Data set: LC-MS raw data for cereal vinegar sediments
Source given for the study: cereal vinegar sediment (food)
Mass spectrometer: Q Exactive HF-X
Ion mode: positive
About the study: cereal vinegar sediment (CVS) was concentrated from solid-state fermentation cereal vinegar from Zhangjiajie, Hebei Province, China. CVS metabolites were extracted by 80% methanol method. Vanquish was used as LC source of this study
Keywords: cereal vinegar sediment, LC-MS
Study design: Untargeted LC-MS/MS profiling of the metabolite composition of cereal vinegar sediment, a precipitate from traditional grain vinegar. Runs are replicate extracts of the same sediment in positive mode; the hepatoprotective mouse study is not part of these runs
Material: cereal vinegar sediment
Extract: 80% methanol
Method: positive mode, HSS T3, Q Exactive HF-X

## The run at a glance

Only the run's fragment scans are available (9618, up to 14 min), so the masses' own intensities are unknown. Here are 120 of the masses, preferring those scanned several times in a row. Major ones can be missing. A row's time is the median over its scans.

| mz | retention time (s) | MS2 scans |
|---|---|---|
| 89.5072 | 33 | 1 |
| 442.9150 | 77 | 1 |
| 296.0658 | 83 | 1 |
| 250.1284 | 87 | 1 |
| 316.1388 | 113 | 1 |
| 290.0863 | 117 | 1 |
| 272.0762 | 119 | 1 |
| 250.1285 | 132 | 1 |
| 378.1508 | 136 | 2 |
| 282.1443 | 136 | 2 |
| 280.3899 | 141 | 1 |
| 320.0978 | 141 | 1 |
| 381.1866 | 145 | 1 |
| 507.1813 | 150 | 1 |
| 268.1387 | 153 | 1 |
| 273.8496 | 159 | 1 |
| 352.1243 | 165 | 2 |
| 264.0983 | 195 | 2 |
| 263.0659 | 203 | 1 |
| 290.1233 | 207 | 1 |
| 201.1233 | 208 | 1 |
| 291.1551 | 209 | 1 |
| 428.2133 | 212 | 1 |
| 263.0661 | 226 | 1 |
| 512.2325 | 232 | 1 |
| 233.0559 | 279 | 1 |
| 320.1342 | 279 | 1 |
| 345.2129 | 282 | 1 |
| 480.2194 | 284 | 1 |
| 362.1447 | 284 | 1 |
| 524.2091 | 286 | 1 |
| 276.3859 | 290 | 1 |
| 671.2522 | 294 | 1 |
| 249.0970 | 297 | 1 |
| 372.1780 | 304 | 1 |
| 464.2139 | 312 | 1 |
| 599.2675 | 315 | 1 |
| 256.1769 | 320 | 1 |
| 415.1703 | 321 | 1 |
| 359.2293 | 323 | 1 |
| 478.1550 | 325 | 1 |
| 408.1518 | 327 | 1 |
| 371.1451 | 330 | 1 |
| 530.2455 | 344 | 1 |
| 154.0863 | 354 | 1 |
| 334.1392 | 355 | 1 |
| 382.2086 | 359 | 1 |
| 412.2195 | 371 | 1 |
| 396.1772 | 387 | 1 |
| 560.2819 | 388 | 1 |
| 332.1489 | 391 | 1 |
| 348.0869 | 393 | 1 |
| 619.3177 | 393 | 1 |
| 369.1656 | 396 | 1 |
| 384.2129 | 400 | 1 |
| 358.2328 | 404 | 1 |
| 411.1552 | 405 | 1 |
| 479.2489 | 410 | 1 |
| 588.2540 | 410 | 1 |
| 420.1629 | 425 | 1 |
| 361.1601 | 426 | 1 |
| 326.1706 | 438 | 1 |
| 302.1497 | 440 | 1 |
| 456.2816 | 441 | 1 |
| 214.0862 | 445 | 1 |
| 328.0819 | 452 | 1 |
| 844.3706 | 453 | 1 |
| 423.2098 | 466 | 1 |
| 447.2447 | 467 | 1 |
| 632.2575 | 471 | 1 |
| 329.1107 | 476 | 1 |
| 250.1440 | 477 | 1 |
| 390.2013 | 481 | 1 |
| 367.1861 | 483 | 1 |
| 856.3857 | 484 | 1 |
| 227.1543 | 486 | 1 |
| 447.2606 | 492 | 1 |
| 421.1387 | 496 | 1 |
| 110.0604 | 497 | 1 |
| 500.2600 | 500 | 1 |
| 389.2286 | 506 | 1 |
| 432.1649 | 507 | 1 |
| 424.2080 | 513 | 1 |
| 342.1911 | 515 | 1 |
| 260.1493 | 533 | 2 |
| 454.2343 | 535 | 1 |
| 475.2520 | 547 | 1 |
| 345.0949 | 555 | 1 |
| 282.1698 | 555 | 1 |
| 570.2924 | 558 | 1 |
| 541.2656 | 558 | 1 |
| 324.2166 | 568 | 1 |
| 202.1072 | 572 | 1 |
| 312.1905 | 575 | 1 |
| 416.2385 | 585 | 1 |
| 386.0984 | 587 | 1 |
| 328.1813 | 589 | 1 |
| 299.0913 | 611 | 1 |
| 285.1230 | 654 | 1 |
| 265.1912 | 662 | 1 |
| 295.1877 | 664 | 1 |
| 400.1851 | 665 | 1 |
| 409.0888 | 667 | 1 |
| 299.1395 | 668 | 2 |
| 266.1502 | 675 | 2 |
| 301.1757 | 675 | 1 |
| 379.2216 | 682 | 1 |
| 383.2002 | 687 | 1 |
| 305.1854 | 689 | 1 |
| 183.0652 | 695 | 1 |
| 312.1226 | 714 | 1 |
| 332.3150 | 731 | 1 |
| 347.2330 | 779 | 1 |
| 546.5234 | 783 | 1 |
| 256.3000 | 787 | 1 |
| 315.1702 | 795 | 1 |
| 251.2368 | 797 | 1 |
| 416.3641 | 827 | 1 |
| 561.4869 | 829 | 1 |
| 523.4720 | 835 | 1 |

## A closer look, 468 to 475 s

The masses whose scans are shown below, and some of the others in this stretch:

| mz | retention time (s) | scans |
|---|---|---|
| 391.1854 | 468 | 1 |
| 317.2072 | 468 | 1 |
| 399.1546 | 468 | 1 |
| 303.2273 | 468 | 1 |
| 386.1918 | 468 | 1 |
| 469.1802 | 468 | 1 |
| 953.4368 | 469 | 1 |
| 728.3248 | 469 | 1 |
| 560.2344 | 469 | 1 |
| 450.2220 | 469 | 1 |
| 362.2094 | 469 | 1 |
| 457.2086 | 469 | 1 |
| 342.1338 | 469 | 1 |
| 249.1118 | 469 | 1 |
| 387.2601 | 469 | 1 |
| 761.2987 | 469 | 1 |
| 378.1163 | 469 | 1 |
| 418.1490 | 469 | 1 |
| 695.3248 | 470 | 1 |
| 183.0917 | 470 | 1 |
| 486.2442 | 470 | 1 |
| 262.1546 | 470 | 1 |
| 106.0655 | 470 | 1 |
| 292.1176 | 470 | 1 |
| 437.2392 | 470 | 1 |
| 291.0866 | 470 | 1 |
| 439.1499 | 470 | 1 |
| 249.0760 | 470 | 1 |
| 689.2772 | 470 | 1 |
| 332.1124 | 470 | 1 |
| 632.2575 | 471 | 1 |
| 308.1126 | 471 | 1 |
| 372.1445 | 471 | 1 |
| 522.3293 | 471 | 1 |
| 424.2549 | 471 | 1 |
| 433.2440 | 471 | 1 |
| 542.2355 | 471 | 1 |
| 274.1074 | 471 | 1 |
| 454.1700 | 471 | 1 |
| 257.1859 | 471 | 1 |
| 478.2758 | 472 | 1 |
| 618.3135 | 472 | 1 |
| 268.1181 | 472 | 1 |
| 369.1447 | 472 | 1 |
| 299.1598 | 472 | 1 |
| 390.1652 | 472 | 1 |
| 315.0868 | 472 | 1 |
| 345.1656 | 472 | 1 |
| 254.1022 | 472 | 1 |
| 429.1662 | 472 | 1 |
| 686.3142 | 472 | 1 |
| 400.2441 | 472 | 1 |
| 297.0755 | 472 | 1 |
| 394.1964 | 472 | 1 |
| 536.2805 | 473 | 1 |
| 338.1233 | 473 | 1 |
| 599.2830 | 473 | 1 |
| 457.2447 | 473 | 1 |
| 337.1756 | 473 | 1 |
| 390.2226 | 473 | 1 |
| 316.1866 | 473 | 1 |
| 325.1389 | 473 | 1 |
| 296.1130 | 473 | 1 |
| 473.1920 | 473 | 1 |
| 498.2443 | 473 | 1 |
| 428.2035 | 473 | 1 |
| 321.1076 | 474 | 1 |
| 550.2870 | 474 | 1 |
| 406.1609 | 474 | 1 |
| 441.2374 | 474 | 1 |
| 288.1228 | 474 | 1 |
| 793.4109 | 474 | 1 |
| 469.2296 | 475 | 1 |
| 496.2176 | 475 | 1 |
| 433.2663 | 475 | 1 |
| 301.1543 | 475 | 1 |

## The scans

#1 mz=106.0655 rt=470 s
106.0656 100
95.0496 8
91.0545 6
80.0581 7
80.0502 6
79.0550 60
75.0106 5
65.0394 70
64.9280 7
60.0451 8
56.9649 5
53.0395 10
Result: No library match. Formula candidates: C7H8N+, score 0.68. Top candidate: [M+H]+ of C7H7N. Under C7H8N+: fragments: 80.0502 C5H6N+, 79.0550 C6H7+, 65.0394 C5H5+, 53.0395 C4H5+. Mass differences fit HCN to 79.0550.

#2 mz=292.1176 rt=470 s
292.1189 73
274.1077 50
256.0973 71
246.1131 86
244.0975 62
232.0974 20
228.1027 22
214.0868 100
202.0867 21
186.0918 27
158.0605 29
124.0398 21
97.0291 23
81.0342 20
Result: The ion is C15H18NO5+. Estimated probability 1.00.
Peaks: 292.1189 precursor; 274.1077 C15H16NO4+; 256.0973 C15H14NO3+; 246.1131 C14H16NO3+; 244.0975 C14H14NO3+; 232.0974 C13H14NO3+; 228.1027 C14H14NO2+; 214.0868 C13H12NO2+; 202.0867 C12H12NO2+; 186.0918 C12H12NO+; 158.0605 C10H8NO+; 124.0398 C6H6NO2+; 97.0291 C5H5O2+; 81.0342 C5H5O+

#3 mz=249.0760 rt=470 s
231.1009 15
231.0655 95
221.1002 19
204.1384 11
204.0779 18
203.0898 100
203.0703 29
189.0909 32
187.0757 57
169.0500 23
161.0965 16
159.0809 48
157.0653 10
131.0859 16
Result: The ion is C13H13O5+. Estimated probability 0.99.
Peaks: 231.0655 C13H11O4+; 203.0703 C12H11O3+; 187.0757 C12H11O2+; 169.0500 C8H9O4+; 161.0965 C11H13O+; 159.0809 C11H11O+; 157.0653 C11H9O+; 131.0859 C10H11+

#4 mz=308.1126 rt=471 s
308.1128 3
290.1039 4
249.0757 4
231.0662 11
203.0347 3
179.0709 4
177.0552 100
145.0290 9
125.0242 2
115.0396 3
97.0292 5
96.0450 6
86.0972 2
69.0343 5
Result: The ion is C15H18NO6+. Estimated probability 1.00.
Peaks: 308.1128 precursor; 231.0662 C13H11O4+; 177.0552 C10H9O3+; 145.0290 C9H5O2+; 97.0292 C5H5O2+; 96.0450 C5H6NO+; 69.0343 C4H5O+

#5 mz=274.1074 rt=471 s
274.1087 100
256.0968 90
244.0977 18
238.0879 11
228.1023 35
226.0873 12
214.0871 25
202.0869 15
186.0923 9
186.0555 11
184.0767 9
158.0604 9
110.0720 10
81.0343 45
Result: The ion is C15H16NO4+. Estimated probability 1.00.
Peaks: 274.1087 precursor; 244.0977 C14H14NO3+; 238.0879 C15H12NO2+; 228.1023 C14H14NO2+; 226.0873 C14H12NO2+; 214.0871 C13H12NO2+; 202.0869 C12H12NO2+; 186.0923 C12H12NO+; 186.0555 C11H8NO2+; 184.0767 C12H10NO+; 158.0604 C10H8NO+; 81.0343 C5H5O+

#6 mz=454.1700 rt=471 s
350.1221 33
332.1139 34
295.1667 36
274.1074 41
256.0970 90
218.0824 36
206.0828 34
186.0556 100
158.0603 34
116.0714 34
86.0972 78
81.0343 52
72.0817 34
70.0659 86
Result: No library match. No confident formula. Mass differences fit C6H12O6 to 274.1074. Low-mass fragments fit 116.0714 C5H10NO2+, 86.0972 C5H12N+, 81.0343 C5H5O+, 72.0817 C4H10N+, 70.0659 C4H8N+. Commonly read as 86.0972 (leucine or isoleucine immonium), 70.0659 (proline immonium), though other structures fit.

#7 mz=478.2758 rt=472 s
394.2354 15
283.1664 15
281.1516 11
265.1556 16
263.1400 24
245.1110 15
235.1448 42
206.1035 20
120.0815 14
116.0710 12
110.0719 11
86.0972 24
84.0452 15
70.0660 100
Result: Ion formula probably C21H40N3O9+. The call may need more than this one scan. Estimated probability 0.56.
Peaks: 394.2354 C20H32N3O5+; 283.1664 C14H23N2O4+; 235.1448 C13H19N2O2+; 206.1035 C8H16NO5+; 120.0815 C8H10N+; 116.0710 C5H10NO2+; 110.0719 C5H8N3+; 86.0972 C5H12N+; 84.0452 C4H6NO+; 70.0660 C4H8N+

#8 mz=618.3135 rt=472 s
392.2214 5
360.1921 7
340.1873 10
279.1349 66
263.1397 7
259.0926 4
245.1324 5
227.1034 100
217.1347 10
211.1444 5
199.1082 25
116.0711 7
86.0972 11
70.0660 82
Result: [M+H]+ of C30H43N5O9; a weak lead is CC(C)CC(NC(=O)C(CCC(=O)O)NC(=O)C1CCCN1)C(=O)N1CCCC1C(=O)NC(Cc1ccc(O)cc1)C(=O)O or something close to it. Estimated probability 0.52. Likely class: Polypeptides.
Peaks: 360.1921 C19H26N3O4+; 340.1873 C16H26N3O5+; 279.1349 C14H19N2O4+; 263.1397 C14H19N2O3+; 227.1034 C10H15N2O4+; 217.1347 C13H17N2O+; 211.1444 C11H19N2O2+; 199.1082 C9H15N2O3+; 116.0711 C5H10NO2+; 86.0972 C5H12N+; 70.0660 C4H8N+

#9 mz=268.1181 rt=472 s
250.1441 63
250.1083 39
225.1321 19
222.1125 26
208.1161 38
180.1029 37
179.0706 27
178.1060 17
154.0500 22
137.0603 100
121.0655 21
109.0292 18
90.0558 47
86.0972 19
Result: C13H18NO5+; most likely C13H17NO5 as [M+H]+. No structure assigned. Estimated probability 0.92.
Peaks: 250.1083 C13H16NO4+; 180.1029 C10H14NO2+; 179.0706 C10H11O3+; 154.0500 C7H8NO3+; 137.0603 C8H9O2+; 121.0655 C8H9O+; 109.0292 C6H5O2+; 90.0558 C3H8NO2+; 86.0972 C5H12N+

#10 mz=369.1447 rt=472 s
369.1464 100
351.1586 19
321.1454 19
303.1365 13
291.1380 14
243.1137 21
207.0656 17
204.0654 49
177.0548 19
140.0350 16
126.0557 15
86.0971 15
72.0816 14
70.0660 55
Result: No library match. No confident formula. Low-mass fragments fit 140.0350 C6H6NO3+, 126.0557 C6H8NO2+, 86.0971 C5H12N+, 72.0816 C4H10N+, 70.0660 C4H8N+. Commonly read as 86.0971 (leucine or isoleucine immonium), 70.0660 (proline immonium), though other structures fit.

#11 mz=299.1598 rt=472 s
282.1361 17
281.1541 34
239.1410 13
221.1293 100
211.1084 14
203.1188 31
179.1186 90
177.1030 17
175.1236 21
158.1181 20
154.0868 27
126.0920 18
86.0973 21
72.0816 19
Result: The ion is C14H23N2O5+. Estimated probability 0.99.
Peaks: 239.1410 C12H19N2O3+; 221.1293 C12H17N2O2+; 211.1084 C10H15N2O3+; 203.1188 C12H15N2O+; 179.1186 C10H15N2O+; 177.1030 C10H13N2O+; 175.1236 C11H15N2+; 158.1181 C8H16NO2+; 154.0868 C8H12NO2+; 126.0920 C7H12NO+; 86.0973 C5H12N+; 72.0816 C4H10N+

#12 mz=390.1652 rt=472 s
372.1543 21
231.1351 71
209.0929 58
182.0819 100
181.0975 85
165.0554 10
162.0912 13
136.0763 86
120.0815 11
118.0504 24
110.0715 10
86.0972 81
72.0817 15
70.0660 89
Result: Ion formula probably C19H24N3O6+. Estimated probability 0.53.
Peaks: 231.1351 C10H19N2O4+; 209.0929 C10H13N2O3+; 182.0819 C9H12NO3+; 181.0975 C9H13N2O2+; 165.0554 C9H9O3+; 162.0912 C10H12NO+; 136.0763 C8H10NO+; 120.0815 C8H10N+; 118.0504 C4H8NO3+; 110.0715 C5H8N3+; 86.0972 C5H12N+; 72.0817 C4H10N+; 70.0660 C4H8N+

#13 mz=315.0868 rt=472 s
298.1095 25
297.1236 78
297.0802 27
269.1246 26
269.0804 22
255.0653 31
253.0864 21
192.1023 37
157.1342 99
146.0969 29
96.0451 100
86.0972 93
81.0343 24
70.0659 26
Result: Reads as metal adduct ion. Estimated probability 0.55.

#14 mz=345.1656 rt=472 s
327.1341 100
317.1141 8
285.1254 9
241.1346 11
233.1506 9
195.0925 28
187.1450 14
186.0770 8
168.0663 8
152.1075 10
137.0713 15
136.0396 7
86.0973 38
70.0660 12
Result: Ion formula probably C15H25N2O7+.

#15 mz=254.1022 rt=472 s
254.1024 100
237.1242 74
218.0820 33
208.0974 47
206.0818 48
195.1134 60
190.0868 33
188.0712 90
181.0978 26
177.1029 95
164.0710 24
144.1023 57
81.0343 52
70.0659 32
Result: C12H16NO5+; most likely C12H15NO5 as [M+H]+. No structure assigned. Estimated probability 0.79.
Peaks: 254.1024 precursor; 218.0820 C12H12NO3+; 208.0974 C11H14NO3+; 206.0818 C11H12NO3+; 190.0868 C11H12NO2+; 188.0712 C11H10NO2+; 164.0710 C9H10NO2+; 81.0343 C5H5O+; 70.0659 C4H8N+

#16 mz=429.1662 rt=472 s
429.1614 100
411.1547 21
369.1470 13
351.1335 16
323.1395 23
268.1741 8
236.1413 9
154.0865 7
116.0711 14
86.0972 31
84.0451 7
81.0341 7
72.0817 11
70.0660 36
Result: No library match. Formula candidates: C22H25N2O7+, score 0.58. Top candidate: [M+H]+ of C22H24N2O7. Under C22H25N2O7+: assigned ions: 369.1470 C20H21N2O5+, 323.1395 C19H19N2O3+, 154.0865 C8H12NO2+, 116.0711 C5H10NO2+, 86.0972 C5H12N+, 84.0451 C4H6NO+, 81.0341 C5H5O+, 72.0817 C4H10N+, 70.0660 C4H8N+. Mass differences fit C2H4O2 to 369.1470.

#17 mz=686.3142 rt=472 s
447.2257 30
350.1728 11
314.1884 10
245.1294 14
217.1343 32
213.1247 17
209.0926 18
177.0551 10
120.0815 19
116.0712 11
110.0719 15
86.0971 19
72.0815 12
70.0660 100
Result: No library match. No confident formula. Low-mass fragments fit 120.0815 C8H10N+, 116.0712 C5H10NO2+, 110.0719 C5H8N3+, 86.0971 C5H12N+, 72.0815 C4H10N+, 70.0660 C4H8N+. Commonly read as 120.0815 (phenylalanine immonium), 86.0971 (leucine or isoleucine immonium), 70.0660 (proline immonium), though other structures fit.

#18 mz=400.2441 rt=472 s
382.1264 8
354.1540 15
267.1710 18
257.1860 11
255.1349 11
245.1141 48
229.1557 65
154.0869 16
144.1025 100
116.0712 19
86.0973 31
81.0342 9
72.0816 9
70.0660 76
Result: C19H34N3O6+; most likely C19H33N3O6 as [M+H]+. No structure assigned. Estimated probability 0.99.
Peaks: 267.1710 C14H23N2O3+; 255.1349 C12H19N2O4+; 245.1141 C10H17N2O5+; 229.1557 C11H21N2O3+; 154.0869 C8H12NO2+; 144.1025 C7H14NO2+; 116.0712 C5H10NO2+; 86.0973 C5H12N+; 81.0342 C5H5O+; 72.0816 C4H10N+; 70.0660 C4H8N+

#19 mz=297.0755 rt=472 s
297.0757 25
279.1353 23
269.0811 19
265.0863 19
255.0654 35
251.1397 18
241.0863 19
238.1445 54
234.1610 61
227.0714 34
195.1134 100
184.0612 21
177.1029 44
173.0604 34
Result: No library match. No confident formula. Mass differences fit CO to 269.0811, C2H2O to 255.0654.

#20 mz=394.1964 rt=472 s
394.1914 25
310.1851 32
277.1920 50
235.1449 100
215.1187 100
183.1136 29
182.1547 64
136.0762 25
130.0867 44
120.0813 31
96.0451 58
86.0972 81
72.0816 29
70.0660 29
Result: [M+H]+ of C19H27N3O6; probably Glu-Val-Phe, CC(C)C(NC(=O)C(N)CCC(=O)O)C(=O)NC(Cc1ccccc1)C(=O)O or a near isomer. Estimated probability 0.76.
Peaks: 277.1920 C16H25N2O2+; 235.1449 C13H19N2O2+; 215.1187 C13H15N2O+; 183.1136 C9H15N2O2+; 182.1547 C11H20NO+; 136.0762 C8H10NO+; 130.0867 C6H12NO2+; 120.0813 C8H10N+; 96.0451 C5H6NO+; 86.0972 C5H12N+; 72.0816 C4H10N+; 70.0660 C4H8N+

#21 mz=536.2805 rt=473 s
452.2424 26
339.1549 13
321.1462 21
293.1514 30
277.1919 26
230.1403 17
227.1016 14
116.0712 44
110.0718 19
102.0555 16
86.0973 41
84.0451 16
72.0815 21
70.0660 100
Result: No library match. No confident formula. Low-mass fragments fit 116.0712 C5H10NO2+, 110.0718 C5H8N3+, 102.0555 C4H8NO2+, 86.0973 C5H12N+, 84.0451 C4H6NO+, 72.0815 C4H10N+, 70.0660 C4H8N+. Commonly read as 110.0718 (histidine immonium), 86.0973 (leucine or isoleucine immonium), 84.0451 (glutamate or glutamine fragment), though other structures fit.

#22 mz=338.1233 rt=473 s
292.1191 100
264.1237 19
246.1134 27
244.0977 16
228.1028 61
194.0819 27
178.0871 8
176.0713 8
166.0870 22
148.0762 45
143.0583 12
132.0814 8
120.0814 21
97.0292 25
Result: The ion is C16H20NO7+. Estimated probability 1.00. Likely class: Carboxylic acids and derivatives.
Peaks: 292.1191 C15H18NO5+; 264.1237 C14H18NO4+; 246.1134 C14H16NO3+; 244.0977 C14H14NO3+; 228.1028 C14H14NO2+; 194.0819 C10H12NO3+; 178.0871 C10H12NO2+; 176.0713 C10H10NO2+; 166.0870 C9H12NO2+; 148.0762 C9H10NO+; 132.0814 C9H10N+; 120.0814 C8H10N+; 97.0292 C5H5O2+

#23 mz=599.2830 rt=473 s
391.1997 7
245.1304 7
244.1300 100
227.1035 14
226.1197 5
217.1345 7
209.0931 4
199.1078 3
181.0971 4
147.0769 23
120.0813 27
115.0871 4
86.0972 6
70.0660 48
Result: C29H39N6O8+; most likely C29H38N6O8 as [M+H]+. No structure assigned. Estimated probability 0.85.
Peaks: 391.1997 C19H27N4O5+; 244.1300 C10H18N3O4+; 227.1035 C10H15N2O4+; 226.1197 C10H16N3O3+; 217.1345 C13H17N2O+; 181.0971 C9H13N2O2+; 147.0769 C5H11N2O3+; 120.0813 C8H10N+; 115.0871 C5H11N2O+; 86.0972 C5H12N+; 70.0660 C4H8N+
Ranked candidates for C29H38N6O8 [M+H]+: NC(=O)CCC(NC(=O)C1CCCN1C(=O)C(Cc1ccccc1)NC(=O)C1CCCN1C(=O)C1CCC(=O)N1)C(=O)O (in silico) 11%; something else 89%

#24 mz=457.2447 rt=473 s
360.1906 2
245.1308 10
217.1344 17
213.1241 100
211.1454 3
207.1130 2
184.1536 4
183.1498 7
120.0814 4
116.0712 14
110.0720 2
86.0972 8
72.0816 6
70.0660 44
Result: The ion is C24H33N4O5+. Estimated probability 1.00. Likely class: Polypeptides.
Peaks: 217.1344 C13H17N2O+; 213.1241 C10H17N2O3+; 183.1498 C10H19N2O+; 120.0814 C8H10N+; 116.0712 C5H10NO2+; 86.0972 C5H12N+; 72.0816 C4H10N+; 70.0660 C4H8N+

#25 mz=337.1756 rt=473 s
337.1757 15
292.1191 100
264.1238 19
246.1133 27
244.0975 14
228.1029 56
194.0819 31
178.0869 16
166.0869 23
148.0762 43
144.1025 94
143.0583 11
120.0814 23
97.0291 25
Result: Reads as metal adduct ion. Estimated probability 0.58.

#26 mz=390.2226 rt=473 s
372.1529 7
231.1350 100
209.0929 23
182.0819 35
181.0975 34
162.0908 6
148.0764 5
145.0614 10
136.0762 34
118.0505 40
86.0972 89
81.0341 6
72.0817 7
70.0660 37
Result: C17H32N3O7+; most likely C17H31N3O7 as [M+H]+. No structure assigned. Estimated probability 1.00.
Peaks: 231.1350 C10H19N2O4+; 209.0929 C10H13N2O3+; 182.0819 C9H12NO3+; 181.0975 C9H13N2O2+; 148.0764 C9H10NO+; 145.0614 C5H9N2O3+; 136.0762 C8H10NO+; 118.0505 C4H8NO3+; 86.0972 C5H12N+; 81.0341 C5H5O+; 72.0817 C4H10N+; 70.0660 C4H8N+

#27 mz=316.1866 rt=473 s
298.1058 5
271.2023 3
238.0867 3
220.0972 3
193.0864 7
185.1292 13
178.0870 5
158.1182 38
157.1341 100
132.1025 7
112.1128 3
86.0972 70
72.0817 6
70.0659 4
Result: C14H26N3O5+; most likely C14H25N3O5 as [M+H]+. No structure assigned. Estimated probability 0.84.
Peaks: 193.0864 C11H13O3+; 185.1292 C9H17N2O2+; 158.1182 C8H16NO2+; 157.1341 C8H17N2O+; 132.1025 C6H14NO2+; 86.0972 C5H12N+; 72.0817 C4H10N+

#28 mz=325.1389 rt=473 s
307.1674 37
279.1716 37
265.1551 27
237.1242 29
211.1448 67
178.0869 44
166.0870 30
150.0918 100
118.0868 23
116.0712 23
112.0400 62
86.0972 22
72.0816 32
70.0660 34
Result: C15H21N2O6+; most likely C15H20N2O6 as [M+H]+. No structure assigned. Estimated probability 0.83.
Peaks: 237.1242 C12H17N2O3+; 211.1448 C11H19N2O2+; 178.0869 C10H12NO2+; 166.0870 C9H12NO2+; 150.0918 C9H12NO+; 118.0868 C5H12NO2+; 116.0712 C5H10NO2+; 112.0400 C5H6NO2+; 86.0972 C5H12N+; 72.0816 C4H10N+; 70.0660 C4H8N+

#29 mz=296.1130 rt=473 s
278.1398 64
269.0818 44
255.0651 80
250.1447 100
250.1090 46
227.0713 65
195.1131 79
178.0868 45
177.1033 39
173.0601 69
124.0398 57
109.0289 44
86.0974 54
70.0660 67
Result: Ion formula probably C14H18NO6+. This scan alone may not settle the call.

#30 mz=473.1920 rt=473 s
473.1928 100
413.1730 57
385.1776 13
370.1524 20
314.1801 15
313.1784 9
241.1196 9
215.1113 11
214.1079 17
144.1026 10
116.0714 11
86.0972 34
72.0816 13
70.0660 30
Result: C24H29N2O8+; most likely C24H28N2O8 as [M+H]+. No structure assigned. Estimated probability 0.82.
Peaks: 473.1928 precursor; 413.1730 C22H25N2O6+; 385.1776 C21H25N2O5+; 370.1524 C17H24NO8+; 314.1801 C22H22N2+•; 241.1196 C11H17N2O4+; 214.1079 C10H16NO4+; 144.1026 C7H14NO2+; 116.0714 C5H10NO2+; 86.0972 C5H12N+; 72.0816 C4H10N+; 70.0660 C4H8N+

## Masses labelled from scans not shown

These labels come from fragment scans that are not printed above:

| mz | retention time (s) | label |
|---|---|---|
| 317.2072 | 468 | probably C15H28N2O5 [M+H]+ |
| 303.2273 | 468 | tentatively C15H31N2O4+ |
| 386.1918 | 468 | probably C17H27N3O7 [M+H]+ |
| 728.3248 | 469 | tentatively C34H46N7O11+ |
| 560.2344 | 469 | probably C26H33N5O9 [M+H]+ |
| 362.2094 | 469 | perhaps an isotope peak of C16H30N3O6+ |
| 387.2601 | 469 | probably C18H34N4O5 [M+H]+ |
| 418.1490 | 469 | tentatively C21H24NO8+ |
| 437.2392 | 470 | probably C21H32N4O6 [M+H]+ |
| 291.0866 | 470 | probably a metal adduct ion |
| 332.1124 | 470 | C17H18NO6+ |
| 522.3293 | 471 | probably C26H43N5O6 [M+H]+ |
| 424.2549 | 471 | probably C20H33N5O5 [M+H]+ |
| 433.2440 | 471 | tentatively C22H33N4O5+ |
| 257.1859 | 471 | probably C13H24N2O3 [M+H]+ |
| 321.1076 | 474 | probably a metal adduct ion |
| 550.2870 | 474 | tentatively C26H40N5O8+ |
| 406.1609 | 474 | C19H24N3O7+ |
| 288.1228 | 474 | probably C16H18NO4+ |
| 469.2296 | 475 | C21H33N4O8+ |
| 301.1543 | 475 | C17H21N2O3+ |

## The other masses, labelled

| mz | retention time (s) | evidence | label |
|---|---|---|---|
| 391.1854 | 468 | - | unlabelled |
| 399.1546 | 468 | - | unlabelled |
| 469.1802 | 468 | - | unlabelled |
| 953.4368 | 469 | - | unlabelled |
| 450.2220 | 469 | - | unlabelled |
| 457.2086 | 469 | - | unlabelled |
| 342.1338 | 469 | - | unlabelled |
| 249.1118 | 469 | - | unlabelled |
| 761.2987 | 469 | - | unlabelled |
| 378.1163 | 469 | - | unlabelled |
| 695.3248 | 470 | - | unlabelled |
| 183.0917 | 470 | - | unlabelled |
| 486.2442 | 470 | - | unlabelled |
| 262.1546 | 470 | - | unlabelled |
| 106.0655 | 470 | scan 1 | unlabelled |
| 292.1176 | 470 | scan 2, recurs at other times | C15H18NO5+ (perhaps background, or a peak's tail) |
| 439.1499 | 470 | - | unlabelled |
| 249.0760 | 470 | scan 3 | C13H13O5+ |
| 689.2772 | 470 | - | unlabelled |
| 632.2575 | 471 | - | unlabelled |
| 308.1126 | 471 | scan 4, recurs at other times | C15H18NO6+ (perhaps background, or a peak's tail) |
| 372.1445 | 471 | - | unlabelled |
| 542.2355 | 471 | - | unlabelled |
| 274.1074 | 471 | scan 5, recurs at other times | C15H16NO4+ (perhaps background, or a peak's tail) |
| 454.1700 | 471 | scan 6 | unlabelled |
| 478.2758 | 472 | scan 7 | tentatively C21H40N3O9+ |
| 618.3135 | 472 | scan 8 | tentatively CC(C)CC(NC(=O)C(CCC(=O)O)NC(=O)C1CCCN1)C(=O)N1CCCC1C(=O)NC(Cc1ccc(O)cc1)C(=O)O or an isomer, C30H43N5O9 [M+H]+ |
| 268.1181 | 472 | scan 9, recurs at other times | probably C13H17NO5 [M+H]+ (perhaps background, or a peak's tail) |
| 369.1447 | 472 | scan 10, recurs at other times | unlabelled (perhaps background, or a peak's tail) |
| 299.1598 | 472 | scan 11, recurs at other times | C14H23N2O5+ (perhaps background, or a peak's tail) |
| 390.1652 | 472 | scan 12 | tentatively C19H24N3O6+ |
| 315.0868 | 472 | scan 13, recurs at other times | probably a metal adduct ion (perhaps background, or a peak's tail) |
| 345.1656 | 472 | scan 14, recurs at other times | tentatively C15H25N2O7+ (perhaps background, or a peak's tail) |
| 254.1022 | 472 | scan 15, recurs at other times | probably C12H15NO5 [M+H]+ (perhaps background, or a peak's tail) |
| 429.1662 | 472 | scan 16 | unlabelled |
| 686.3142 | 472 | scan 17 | unlabelled |
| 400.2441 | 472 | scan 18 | probably C19H33N3O6 [M+H]+ |
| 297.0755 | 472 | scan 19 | unlabelled |
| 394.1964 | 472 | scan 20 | likely Glu-Val-Phe or an isomer, C19H27N3O6 [M+H]+ |
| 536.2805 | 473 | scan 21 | unlabelled |
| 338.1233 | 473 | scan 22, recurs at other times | C16H20NO7+ (perhaps background, or a peak's tail) |
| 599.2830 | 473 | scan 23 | probably C29H38N6O8 [M+H]+ |
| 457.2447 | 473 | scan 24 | C24H33N4O5+ |
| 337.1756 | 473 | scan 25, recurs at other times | probably a metal adduct ion (perhaps background, or a peak's tail) |
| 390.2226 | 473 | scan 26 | probably C17H31N3O7 [M+H]+ |
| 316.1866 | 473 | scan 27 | probably C14H25N3O5 [M+H]+ |
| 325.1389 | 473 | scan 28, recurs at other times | probably C15H20N2O6 [M+H]+ (perhaps background, or a peak's tail) |
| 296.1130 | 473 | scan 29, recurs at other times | tentatively C14H18NO6+ (perhaps background, or a peak's tail) |
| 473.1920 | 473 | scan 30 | probably C24H28N2O8 [M+H]+ |
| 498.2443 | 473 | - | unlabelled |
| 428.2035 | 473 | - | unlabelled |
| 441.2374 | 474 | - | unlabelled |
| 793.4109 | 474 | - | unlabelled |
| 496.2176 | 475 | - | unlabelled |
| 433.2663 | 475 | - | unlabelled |